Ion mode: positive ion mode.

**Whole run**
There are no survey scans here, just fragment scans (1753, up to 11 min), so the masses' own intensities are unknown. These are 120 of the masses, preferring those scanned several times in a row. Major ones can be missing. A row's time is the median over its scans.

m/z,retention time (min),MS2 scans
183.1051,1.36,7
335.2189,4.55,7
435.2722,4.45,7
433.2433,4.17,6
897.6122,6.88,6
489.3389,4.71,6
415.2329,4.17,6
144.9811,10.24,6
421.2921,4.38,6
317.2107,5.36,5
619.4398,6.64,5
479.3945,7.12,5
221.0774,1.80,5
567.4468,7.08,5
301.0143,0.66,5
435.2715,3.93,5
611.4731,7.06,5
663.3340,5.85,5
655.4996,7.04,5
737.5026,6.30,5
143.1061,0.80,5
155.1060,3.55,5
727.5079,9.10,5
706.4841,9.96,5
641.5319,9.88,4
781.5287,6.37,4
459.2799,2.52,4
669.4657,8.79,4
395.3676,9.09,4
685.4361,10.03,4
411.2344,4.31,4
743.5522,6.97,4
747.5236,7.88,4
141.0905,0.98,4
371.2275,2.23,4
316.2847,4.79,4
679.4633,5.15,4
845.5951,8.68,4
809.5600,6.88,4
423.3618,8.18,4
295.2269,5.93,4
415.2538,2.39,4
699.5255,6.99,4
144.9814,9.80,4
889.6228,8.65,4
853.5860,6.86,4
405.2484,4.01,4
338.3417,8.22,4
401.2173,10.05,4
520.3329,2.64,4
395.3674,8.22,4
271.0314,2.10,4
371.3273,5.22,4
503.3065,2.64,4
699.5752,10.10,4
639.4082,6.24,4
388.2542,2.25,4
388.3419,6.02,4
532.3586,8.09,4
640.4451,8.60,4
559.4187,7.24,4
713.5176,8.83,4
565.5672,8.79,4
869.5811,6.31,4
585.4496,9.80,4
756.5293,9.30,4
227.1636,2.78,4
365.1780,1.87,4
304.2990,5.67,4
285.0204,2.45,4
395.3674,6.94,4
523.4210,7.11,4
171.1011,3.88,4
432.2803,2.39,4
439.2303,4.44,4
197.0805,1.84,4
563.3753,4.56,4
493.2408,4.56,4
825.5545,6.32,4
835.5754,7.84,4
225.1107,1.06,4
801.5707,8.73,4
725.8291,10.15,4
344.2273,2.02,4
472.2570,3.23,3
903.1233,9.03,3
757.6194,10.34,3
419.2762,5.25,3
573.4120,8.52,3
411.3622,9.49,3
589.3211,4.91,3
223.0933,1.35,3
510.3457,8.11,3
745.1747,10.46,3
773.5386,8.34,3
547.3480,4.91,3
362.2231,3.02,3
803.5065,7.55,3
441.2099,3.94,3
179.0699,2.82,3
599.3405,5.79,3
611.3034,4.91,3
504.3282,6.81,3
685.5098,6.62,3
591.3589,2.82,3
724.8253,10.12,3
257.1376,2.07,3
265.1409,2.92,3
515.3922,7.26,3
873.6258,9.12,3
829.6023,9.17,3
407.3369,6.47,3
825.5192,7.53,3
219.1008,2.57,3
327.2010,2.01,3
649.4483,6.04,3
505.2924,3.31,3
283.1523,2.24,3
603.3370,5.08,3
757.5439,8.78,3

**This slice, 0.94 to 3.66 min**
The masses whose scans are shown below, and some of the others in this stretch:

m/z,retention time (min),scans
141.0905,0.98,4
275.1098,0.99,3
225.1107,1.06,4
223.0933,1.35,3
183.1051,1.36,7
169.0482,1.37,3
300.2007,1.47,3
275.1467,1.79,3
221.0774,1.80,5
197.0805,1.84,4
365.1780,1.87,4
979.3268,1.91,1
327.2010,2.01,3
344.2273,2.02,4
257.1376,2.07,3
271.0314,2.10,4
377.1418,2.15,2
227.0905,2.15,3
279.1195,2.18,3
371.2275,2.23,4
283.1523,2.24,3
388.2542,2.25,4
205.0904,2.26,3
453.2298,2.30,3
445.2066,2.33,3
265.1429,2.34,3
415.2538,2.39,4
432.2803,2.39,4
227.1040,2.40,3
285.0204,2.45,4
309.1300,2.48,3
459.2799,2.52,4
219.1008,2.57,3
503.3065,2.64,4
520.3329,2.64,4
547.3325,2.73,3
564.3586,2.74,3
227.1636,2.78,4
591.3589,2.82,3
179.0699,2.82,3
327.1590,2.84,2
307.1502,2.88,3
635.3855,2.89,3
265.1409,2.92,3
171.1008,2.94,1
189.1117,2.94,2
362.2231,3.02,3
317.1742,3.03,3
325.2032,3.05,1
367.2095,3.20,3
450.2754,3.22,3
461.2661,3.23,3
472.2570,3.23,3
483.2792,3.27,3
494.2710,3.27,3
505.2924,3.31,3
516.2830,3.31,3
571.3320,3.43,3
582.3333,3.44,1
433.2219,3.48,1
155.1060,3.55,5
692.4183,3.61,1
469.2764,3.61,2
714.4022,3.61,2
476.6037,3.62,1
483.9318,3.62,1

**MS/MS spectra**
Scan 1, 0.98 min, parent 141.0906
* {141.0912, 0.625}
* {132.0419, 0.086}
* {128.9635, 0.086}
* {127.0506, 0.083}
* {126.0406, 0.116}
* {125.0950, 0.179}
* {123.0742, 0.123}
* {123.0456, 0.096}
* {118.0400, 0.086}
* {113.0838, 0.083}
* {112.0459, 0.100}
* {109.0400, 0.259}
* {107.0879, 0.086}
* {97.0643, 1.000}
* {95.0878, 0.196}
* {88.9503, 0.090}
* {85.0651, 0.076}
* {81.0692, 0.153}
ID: The ion is C8H13O2+. (p = 0.94).
Peaks:
m/z 81.0692 C6H9+ (loss of C2H4O2)
m/z 85.0651 C5H9O+ (loss of C3H4O)
m/z 97.0643 C6H9O+ (loss of C2H4O)
m/z 141.0912 precursor

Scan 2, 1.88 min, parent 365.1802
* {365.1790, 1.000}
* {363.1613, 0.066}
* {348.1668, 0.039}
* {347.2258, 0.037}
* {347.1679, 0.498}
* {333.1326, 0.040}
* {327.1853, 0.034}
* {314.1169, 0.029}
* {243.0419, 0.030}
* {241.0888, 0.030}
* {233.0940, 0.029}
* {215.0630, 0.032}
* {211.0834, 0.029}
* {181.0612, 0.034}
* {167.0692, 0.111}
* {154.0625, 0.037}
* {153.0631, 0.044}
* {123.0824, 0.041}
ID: Precursor loses H2O to 347.1679.

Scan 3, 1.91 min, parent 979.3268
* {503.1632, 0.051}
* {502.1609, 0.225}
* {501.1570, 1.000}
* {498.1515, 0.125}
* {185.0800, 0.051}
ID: The ion is C40H60NaO26+. (p = 0.97).
Peaks:
m/z 185.0800 C9H13O4+
m/z 498.1515 C26H26O10+•

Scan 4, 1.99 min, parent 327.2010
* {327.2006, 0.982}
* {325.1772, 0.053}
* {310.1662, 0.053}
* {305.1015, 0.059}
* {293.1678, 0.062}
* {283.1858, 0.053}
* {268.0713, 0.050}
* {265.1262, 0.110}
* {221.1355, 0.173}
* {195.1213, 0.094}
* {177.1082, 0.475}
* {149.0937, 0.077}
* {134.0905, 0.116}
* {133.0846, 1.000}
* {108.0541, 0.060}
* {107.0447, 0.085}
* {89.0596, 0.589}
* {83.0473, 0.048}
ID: [M+H]+ of C14H30O8: heptaethylene glycol, OCCOCCOCCOCCOCCOCCOCCO. (p = 0.96).
Structure candidates for C14H30O8 [M+H]+, most likely first:
heptaethylene glycol, OCCOCCOCCOCCOCCOCCOCCO, p=96%
none of these, p=4%
Peaks:
m/z 89.0596 C4H9O2+ (piece *CCOCCO)
m/z 133.0846 C6H13O3+ (piece *CCOCCOCCO)
m/z 195.1213 C8H19O5+ (piece *OCCOCCOCCOCCO)
m/z 265.1262 C11H21O7+
m/z 327.2006 precursor

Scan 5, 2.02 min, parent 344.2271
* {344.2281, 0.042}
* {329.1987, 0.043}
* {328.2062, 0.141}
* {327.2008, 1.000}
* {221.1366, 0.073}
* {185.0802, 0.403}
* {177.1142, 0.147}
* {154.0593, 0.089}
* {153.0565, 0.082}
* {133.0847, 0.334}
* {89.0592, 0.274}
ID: Comes out with scan 4, and together they fit one molecule, C14H30O8, as [M+H]+ there and [M+NH4]+ here. [M+NH4]+ of C14H30O8: heptaethylene glycol, OCCOCCOCCOCCOCCOCCOCCO. (p = 0.93). Likely class: Organooxygen compounds.
Structure candidates for C14H30O8 [M+NH4]+, most likely first:
heptaethylene glycol, OCCOCCOCCOCCOCCOCCOCCO, p=93%
none of these, p=7%
Peaks:
m/z 89.0592 C4H9O2+ (piece *CCOCCO)
m/z 133.0847 C6H13O3+ (piece *CCOCCOCCO)
m/z 177.1142 C11H15NO+•
m/z 185.0802 C9H13O4+
m/z 327.2008 C14H31O8+ (loss of NH3)
m/z 344.2281 precursor

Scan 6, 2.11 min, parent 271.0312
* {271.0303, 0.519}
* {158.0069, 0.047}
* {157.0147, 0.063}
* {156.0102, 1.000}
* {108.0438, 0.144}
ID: Level 2: sulfamethizole | C9H10N4O2S2 | [M+H]+ | c1(S(=O)(=O)Nc2nnc(C)s2)ccc(N)cc1.
Peaks:
m/z 108.0438 C6H6NO+ (loss of C3H5N3OS2)
m/z 156.0102 C6H6NO2S+ (piece *S(=O)(=O)c1ccc(N)cc1)
m/z 271.0303 precursor

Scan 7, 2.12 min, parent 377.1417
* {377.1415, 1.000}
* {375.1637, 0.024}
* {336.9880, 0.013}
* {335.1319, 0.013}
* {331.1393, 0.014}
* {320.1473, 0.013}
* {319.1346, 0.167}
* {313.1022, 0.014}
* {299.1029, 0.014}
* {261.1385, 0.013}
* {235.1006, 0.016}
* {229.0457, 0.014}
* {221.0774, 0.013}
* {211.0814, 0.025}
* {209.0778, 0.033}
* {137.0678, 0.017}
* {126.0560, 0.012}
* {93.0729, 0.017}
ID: Tentative composition C14H26NaO10+. (p = 0.59).
Peaks:
m/z 209.0778 C9H14NaO4+ (loss of C5H12O6)
m/z 211.0814 C7H15O7+ (loss of C7H11NaO3)
m/z 319.1346 C12H24NaO8+ (loss of C2H2O2)
m/z 335.1319 C14H23O9+

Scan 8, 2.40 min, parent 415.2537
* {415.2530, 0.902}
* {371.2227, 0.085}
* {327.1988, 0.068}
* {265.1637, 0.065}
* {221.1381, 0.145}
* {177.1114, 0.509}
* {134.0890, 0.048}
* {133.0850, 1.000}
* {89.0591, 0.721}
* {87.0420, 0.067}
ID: [M+H]+ of Nonaethylene glycol (C18H38O10); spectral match. OCCOCCOCCOCCOCCOCCOCCOCCOCCO Stereochemistry is not determined. Class: Organooxygen compounds.
Peaks:
m/z 89.0591 C4H9O2+ (piece *CCOCCO)
m/z 133.0850 C6H13O3+ (piece *CCOCCOCCO)
m/z 177.1114 C8H17O4+ (piece *CCOCCOCCOCCO)
m/z 221.1381 C10H21O5+ (piece *CCOCCOCCOCCOCCO)
m/z 265.1637 C12H25O6+ (piece *CCOCCOCCOCCOCCOCCO)
m/z 415.2530 precursor

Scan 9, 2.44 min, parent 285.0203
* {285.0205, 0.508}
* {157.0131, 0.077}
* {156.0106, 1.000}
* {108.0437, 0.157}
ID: [M+H]+ of C10H9ClN4O2S: Sulfachloropyridazine, Nc1ccc(S(=O)(=O)Nc2ccc(Cl)nn2)cc1. (p = 0.91). Likely class: Benzene and substituted derivatives.
Structure candidates for C10H9ClN4O2S [M+H]+, most likely first:
Sulfachloropyridazine, Nc1ccc(S(=O)(=O)Nc2ccc(Cl)nn2)cc1, p=91%
Sulfaclozine, Nc1ccc(S(=O)(=O)Nc2cncc(Cl)n2)cc1, p=4%
none of these, p=5%
Peaks:
m/z 108.0437 C6H6NO+ (loss of C4H4ClN3OS)
m/z 156.0106 C6H6NO2S+ (piece *S(=O)(=O)c1ccc(N)cc1)
m/z 285.0205 precursor

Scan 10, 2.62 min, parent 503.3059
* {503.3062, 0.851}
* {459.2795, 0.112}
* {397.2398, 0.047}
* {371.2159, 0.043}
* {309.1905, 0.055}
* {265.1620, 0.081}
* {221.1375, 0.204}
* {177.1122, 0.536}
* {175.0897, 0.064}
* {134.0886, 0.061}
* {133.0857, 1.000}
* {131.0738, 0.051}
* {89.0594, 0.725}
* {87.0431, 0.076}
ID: [M+H]+ of C22H46O12. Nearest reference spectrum undecaethylene glycol, OCCOCCOCCOCCOCCOCCOCCOCCOCCOCCOCCO; the fit is partial, so an isomer is as likely. Belongs to Organic oxygen compounds > Organooxygen compounds.
Peaks:
m/z 87.0431 C4H7O2+
m/z 89.0594 C4H9O2+
m/z 133.0857 C6H13O3+
m/z 177.1122 C8H17O4+
m/z 221.1375 C10H21O5+
m/z 503.3062 precursor

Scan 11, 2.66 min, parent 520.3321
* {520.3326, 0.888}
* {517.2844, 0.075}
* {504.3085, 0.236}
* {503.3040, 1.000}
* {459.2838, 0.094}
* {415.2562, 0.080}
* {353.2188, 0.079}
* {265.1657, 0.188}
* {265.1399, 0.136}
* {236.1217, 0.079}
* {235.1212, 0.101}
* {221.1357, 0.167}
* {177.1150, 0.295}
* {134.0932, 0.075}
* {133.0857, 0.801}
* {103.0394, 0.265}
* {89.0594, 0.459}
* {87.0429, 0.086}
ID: Appears at about the same time as scan 10, and together they fit one molecule, C22H46O12, as [M+H]+ there and [M+NH4]+ here. So this ion is probably C22H50NO12+.
Peaks:
m/z 87.0429 C4H7O2+
m/z 89.0594 C4H9O2+
m/z 103.0394 C4H7O3+
m/z 133.0857 C6H13O3+
m/z 177.1150 C11H15NO+•
m/z 265.1657 C15H23NO3+•
m/z 503.3040 C22H47O12+ (loss of NH3)
m/z 520.3326 precursor

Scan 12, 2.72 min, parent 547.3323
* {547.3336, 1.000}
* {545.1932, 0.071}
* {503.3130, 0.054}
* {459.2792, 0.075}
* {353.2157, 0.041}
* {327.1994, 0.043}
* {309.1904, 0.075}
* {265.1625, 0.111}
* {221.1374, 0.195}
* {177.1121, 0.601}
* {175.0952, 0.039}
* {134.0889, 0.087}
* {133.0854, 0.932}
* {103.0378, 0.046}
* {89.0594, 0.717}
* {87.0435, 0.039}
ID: The ion is C24H51O13+. (p = 0.99). Likely class: Organooxygen compounds.
Peaks:
m/z 87.0435 C4H7O2+
m/z 89.0594 C4H9O2+
m/z 103.0378 C4H7O3+
m/z 133.0854 C6H13O3+
m/z 175.0952 C8H15O4+
m/z 177.1121 C8H17O4+
m/z 221.1374 C10H21O5+
m/z 309.1904 C14H29O7+
m/z 327.1994 C14H31O8+
m/z 353.2157 C16H33O8+ (loss of C8H18O5)
m/z 459.2792 C20H43O11+ (loss of C4H8O2)
m/z 547.3336 precursor

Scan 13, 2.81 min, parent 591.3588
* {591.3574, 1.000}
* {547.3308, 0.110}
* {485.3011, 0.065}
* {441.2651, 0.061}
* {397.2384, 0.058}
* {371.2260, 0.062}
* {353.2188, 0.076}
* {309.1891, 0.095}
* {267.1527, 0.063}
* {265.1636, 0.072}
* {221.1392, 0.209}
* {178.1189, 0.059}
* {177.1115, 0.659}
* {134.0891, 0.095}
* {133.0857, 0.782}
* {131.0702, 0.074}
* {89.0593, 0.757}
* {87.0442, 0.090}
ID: Level 3: C26H54O14 | [M+H]+ | HO-PEG13-OH or isomer | OCCOCCOCCOCCOCCOCCOCCOCCOCCOCCOCCOCCOCCO.
Peaks:
m/z 87.0442 C4H7O2+
m/z 89.0593 C4H9O2+
m/z 131.0702 C6H11O3+
m/z 133.0857 C6H13O3+
m/z 177.1115 C8H17O4+
m/z 265.1636 C12H25O6+
m/z 591.3574 precursor

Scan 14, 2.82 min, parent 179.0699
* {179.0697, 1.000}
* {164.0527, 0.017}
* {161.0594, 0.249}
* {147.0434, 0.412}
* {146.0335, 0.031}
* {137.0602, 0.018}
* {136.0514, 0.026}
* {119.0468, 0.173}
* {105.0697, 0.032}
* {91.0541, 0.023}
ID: Neutral formula C10H10O3 ([M+H]+); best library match Coniferyl aldehyde, SMILES COc1cc(C=CC=O)ccc1O.
Peaks:
m/z 91.0541 C7H7+ benzyl/tropylium
m/z 105.0697 C8H9+ (loss of C2H2O3)
m/z 137.0602 C8H9O2+ (loss of C2H2O)
m/z 147.0434 C9H7O2+ coumaroyl acylium
m/z 161.0594 C10H9O2+ (loss of H2O)
m/z 179.0697 precursor

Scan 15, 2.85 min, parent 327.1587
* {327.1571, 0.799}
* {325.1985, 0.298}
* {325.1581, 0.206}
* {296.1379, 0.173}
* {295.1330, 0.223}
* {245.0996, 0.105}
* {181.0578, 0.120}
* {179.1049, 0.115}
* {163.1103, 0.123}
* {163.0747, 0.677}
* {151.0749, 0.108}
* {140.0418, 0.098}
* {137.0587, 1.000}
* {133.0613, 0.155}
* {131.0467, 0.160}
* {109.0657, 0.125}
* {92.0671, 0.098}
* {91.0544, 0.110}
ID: The ion is C20H23O4+. (p = 1.00).
Peaks:
m/z 91.0544 C7H7+
m/z 137.0587 C8H9O2+ (loss of C12H14O2)
m/z 151.0749 C9H11O2+ (loss of C11H12O2)
m/z 163.0747 C10H11O2+ (loss of C10H12O2)
m/z 295.1330 C19H19O3+ (loss of CH4O)
m/z 327.1571 precursor

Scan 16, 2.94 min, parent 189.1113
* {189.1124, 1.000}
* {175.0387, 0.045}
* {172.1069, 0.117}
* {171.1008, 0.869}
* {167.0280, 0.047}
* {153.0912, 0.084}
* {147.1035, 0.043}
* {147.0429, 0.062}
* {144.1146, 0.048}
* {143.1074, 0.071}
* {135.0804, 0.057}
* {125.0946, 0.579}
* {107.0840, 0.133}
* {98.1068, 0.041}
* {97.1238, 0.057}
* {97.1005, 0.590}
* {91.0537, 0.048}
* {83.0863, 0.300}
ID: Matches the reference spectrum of Azelaic acid. Formula C9H16O4, ion [M+H]+, structure O=C(O)CCCCCCCC(=O)O. Lipid shorthand: FA 9:1;O2. No standard was run, so an isomer is possible.
Peaks:
m/z 97.1005 C7H13+ (loss of C2H4O4)
m/z 135.0804 C9H11O+ (loss of 3 H2O)
m/z 153.0912 C9H13O2+ (loss of 2 H2O)
m/z 171.1008 C9H15O3+ (loss of H2O)
m/z 189.1124 precursor

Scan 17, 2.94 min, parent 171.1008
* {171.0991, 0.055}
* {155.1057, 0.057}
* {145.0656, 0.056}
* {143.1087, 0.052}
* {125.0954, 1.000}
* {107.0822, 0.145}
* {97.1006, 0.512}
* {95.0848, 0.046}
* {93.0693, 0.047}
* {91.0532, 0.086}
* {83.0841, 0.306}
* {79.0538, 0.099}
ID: Elutes with scan 16, and together they fit one molecule, C9H16O4, as [M+H]+ there and [M+H-H2O]+ here. The ion is then C9H15O3+.
Peaks:
m/z 79.0538 C6H7+ (loss of C3H8O3)
m/z 91.0532 C7H7+
m/z 93.0693 C7H9+ (loss of C2H6O3)
m/z 95.0848 C7H11+ (loss of C2H4O3)
m/z 97.1006 C7H13+ (loss of C2H2O3)
m/z 125.0954 C8H13O+ (loss of CH2O2)
m/z 171.0991 precursor

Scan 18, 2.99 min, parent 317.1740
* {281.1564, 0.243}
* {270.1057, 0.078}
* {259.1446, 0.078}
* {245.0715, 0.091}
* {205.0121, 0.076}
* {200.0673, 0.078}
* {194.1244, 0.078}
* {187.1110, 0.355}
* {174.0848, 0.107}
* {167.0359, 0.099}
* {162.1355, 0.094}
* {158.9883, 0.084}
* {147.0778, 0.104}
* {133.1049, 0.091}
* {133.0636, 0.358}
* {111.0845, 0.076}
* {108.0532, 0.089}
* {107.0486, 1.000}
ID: Likely formula C19H24O4 ([M+H]+, ion C19H25O4+). (p = 0.70).
Peaks:
m/z 107.0486 C7H7O+
m/z 133.0636 C9H9O+ (loss of C10H16O3)
m/z 187.1110 C13H15O+ (loss of C6H10O3)

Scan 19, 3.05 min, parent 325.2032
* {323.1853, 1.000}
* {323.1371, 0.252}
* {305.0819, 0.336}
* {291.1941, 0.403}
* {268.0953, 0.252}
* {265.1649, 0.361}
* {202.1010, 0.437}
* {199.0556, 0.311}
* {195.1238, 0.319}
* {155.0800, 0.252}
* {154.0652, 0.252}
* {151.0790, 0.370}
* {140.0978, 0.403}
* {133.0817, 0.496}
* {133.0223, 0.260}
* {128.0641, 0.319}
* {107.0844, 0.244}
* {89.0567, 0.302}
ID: By mass alone: 154.0652 C11H8N+.

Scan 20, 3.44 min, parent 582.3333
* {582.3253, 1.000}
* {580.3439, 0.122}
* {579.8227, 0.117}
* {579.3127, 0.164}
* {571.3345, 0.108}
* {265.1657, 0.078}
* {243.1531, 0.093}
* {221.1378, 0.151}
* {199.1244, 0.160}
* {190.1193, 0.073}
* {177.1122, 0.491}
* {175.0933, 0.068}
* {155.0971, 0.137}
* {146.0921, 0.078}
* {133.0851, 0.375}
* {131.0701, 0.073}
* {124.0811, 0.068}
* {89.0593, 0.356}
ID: By mass alone: 146.0921 C5H12N3O2+, 131.0701 C6H11O3+, 89.0593 C4H9O2+. Commonly read as 89.0593 (polyethylene glycol unit), though other structures fit.

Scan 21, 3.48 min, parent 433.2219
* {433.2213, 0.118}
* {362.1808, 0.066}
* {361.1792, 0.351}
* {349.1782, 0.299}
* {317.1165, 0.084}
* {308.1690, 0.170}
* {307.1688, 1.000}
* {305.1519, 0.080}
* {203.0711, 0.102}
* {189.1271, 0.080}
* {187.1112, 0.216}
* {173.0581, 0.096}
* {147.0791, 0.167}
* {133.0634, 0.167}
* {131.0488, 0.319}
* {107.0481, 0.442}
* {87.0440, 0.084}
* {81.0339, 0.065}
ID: Likely formula C24H32O7 ([M+H]+, ion C24H33O7+). (p = 0.97).
Peaks:
m/z 81.0339 C5H5O+
m/z 87.0440 C4H7O2+
m/z 107.0481 C7H7O+
m/z 131.0488 C9H7O+
m/z 147.0791 C10H11O+
m/z 187.1112 C13H15O+
m/z 189.1271 C13H17O+
m/z 305.1519 C21H21O2+
m/z 307.1688 C21H23O2+
m/z 317.1165 C21H17O3+
m/z 349.1782 C23H25O3+
m/z 361.1792 C24H25O3+
m/z 433.2213 precursor

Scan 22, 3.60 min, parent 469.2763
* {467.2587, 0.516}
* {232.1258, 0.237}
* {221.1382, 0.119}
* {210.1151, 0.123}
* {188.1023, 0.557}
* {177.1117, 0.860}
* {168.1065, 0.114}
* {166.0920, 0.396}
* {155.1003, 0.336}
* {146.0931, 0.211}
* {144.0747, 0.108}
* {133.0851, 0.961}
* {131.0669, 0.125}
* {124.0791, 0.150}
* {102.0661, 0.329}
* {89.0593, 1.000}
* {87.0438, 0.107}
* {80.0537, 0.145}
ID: By mass alone: 89.0593 C4H9O2+, 87.0438 C4H7O2+. Commonly read as 89.0593 (polyethylene glycol unit), though other structures fit.

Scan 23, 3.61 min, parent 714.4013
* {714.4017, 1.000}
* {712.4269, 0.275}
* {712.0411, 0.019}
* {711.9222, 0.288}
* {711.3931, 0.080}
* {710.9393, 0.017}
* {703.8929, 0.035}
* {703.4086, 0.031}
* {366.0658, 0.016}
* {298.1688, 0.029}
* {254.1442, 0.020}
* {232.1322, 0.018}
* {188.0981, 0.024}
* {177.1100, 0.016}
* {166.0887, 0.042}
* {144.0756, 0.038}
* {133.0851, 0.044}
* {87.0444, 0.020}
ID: Tentative composition C34H61NNaO13+. Another ion of the same compound would help confirm this.

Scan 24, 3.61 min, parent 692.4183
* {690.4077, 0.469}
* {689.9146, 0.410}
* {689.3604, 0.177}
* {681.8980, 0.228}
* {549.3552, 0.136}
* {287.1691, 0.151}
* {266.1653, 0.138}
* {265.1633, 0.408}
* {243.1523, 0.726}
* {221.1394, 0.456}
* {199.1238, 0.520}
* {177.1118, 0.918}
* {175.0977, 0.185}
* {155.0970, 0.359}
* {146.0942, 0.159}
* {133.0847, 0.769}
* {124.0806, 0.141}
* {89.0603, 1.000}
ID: Tentative composition C34H62NO13+. This scan alone may not settle the call. (p = 0.78).
Peaks:
m/z 89.0603 C4H9O2+
m/z 133.0847 C6H13O3+
m/z 175.0977 C11H13NO+•
m/z 177.1118 C8H17O4+
m/z 221.1394 C13H19NO2+•
m/z 265.1633 C12H25O6+

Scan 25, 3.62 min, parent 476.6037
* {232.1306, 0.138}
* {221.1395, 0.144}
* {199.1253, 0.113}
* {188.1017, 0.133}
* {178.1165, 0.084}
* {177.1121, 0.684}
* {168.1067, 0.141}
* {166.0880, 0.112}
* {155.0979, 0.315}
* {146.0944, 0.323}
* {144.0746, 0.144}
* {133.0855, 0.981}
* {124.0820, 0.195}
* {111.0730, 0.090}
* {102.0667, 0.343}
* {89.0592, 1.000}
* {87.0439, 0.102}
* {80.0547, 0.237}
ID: By mass alone: 133.0855 C6H13O3+, 89.0592 C4H9O2+, 87.0439 C4H7O2+. Commonly read as 133.0855 (polyethylene glycol unit), 89.0592 (polyethylene glycol unit), though other structures fit.

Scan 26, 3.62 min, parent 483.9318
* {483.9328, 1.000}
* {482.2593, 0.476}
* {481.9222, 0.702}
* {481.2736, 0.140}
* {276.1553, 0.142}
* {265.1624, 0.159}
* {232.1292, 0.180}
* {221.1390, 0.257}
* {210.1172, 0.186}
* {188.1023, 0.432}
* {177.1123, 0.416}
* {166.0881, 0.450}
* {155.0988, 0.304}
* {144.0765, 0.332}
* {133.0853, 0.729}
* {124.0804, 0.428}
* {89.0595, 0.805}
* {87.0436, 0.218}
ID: By mass alone: 144.0765 C5H10N3O2+, 89.0595 C4H9O2+, 87.0436 C4H7O2+. Commonly read as 89.0595 (polyethylene glycol unit), though other structures fit.

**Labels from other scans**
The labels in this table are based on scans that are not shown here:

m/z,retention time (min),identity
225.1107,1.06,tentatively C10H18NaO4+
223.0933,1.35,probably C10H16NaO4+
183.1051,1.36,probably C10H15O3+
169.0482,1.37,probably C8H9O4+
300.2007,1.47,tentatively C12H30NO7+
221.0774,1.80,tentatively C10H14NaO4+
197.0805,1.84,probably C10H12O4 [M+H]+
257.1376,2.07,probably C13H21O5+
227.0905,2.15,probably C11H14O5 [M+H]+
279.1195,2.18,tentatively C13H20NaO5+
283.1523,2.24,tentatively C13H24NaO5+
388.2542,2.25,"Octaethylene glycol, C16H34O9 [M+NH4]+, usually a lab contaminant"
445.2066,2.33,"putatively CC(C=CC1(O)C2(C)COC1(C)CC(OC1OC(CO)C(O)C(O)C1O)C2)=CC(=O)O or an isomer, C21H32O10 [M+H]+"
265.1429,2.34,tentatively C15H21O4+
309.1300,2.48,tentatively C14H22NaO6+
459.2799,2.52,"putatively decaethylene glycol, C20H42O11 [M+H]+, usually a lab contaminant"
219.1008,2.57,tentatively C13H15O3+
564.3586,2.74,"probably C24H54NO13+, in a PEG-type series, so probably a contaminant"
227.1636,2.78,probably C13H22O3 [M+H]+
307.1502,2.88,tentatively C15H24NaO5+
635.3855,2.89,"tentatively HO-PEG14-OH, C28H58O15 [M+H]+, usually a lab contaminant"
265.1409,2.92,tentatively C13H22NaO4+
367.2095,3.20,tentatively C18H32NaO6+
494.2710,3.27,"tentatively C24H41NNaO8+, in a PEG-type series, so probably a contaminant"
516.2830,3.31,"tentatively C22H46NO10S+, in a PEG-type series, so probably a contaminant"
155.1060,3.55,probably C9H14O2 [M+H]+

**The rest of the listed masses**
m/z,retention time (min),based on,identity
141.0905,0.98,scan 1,C8H13O2+
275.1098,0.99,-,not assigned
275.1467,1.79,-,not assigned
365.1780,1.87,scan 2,not assigned
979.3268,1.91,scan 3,C40H60NaO26+
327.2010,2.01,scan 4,"heptaethylene glycol, C14H30O8 [M+H]+, usually a lab contaminant"
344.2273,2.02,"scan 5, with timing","probably [M+NH4]+ of the molecule that gives 327.2010 (heptaethylene glycol), usually a lab contaminant"
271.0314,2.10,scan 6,"putatively sulfamethizole, C9H10N4O2S2 [M+H]+, often an added standard"
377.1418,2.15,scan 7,tentatively C14H26NaO10+
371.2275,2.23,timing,"probably [M+H]+ of the molecule that gives 388.2542 (Octaethylene glycol), usually a lab contaminant"
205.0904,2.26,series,"probably an ethoxylated polymer, one of a series 44.026 Da apart in neutral mass"
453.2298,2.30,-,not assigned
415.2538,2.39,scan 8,"putatively Nonaethylene glycol, C18H38O10 [M+H]+, usually a lab contaminant"
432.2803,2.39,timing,"probably [M+NH4]+ of the molecule that gives 415.2538 (putatively Nonaethylene glycol), usually a lab contaminant"
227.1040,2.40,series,"probably an ethoxylated polymer, one of a series 44.026 Da apart in neutral mass"
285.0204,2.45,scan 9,"Sulfachloropyridazine, C10H9ClN4O2S [M+H]+, often an added standard"
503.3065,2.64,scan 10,"tentatively undecaethylene glycol or an isomer, C22H46O12 [M+H]+, usually a lab contaminant"
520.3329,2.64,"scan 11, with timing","probably [M+NH4]+ of the molecule that gives 503.3065 (tentatively undecaethylene glycol or an isomer), usually a lab contaminant"
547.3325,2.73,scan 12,"C24H51O13+, in a PEG-type series, so probably a contaminant"
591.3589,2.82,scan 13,"tentatively HO-PEG13-OH or an isomer, C26H54O14 [M+H]+, usually a lab contaminant"
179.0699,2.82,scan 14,"putatively Coniferyl aldehyde, C10H10O3 [M+H]+"
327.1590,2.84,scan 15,C20H23O4+
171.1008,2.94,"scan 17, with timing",probably [M+H-H2O]+ of the molecule that gives 189.1117 (putatively Azelaic acid)
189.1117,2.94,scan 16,"putatively Azelaic acid, C9H16O4 [M+H]+"
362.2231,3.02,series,"probably an ethoxylated polymer, one of a series 44.026 Da apart in neutral mass"
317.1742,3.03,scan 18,probably C19H24O4 [M+H]+
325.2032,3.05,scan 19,not assigned
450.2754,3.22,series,"probably an ethoxylated polymer, one of a series 44.026 Da apart in neutral mass"
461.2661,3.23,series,"probably an ethoxylated polymer, one of a series 44.026 Da apart in neutral mass"
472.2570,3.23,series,"probably an ethoxylated polymer, one of a series 44.026 Da apart in neutral mass"
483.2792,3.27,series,"probably an ethoxylated polymer, one of a series 44.026 Da apart in neutral mass"
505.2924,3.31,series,"probably an ethoxylated polymer, one of a series 44.026 Da apart in neutral mass"
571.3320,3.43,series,"probably an ethoxylated polymer, one of a series 44.026 Da apart in neutral mass"
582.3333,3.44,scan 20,not assigned
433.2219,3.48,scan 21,probably C24H32O7 [M+H]+
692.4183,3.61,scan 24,"tentatively C34H62NO13+, in a PEG-type series, so probably a contaminant"
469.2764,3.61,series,"probably an ethoxylated polymer, one of a series 44.026 Da apart in neutral mass"
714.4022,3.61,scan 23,"tentatively C34H61NNaO13+, in a PEG-type series, so probably a contaminant"
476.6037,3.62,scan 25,not assigned
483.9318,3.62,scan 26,not assigned

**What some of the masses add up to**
- At 2.01 min, 2 masses probably come from one molecule, heptaethylene glycol (C14H30O8), usually a lab contaminant: 327.2010 [M+H]+ and 344.2273 [M+NH4]+.
- At 2.25 min, 2 masses probably come from one molecule, Octaethylene glycol (C16H34O9), usually a lab contaminant: 388.2542 [M+NH4]+ and 371.2275 [M+H]+.
- At 2.39 min, 2 masses probably come from one molecule, putatively Nonaethylene glycol (C18H38O10), usually a lab contaminant: 415.2538 [M+H]+ and 432.2803 [M+NH4]+.
- At 2.64 min, 2 masses probably come from one molecule, tentatively undecaethylene glycol or an isomer (C22H46O12), usually a lab contaminant: 503.3065 [M+H]+ and 520.3329 [M+NH4]+.
- At 2.94 min, 2 masses probably come from one molecule, putatively Azelaic acid (C9H16O4): 189.1117 [M+H]+ and 171.1008 [M+H-H2O]+.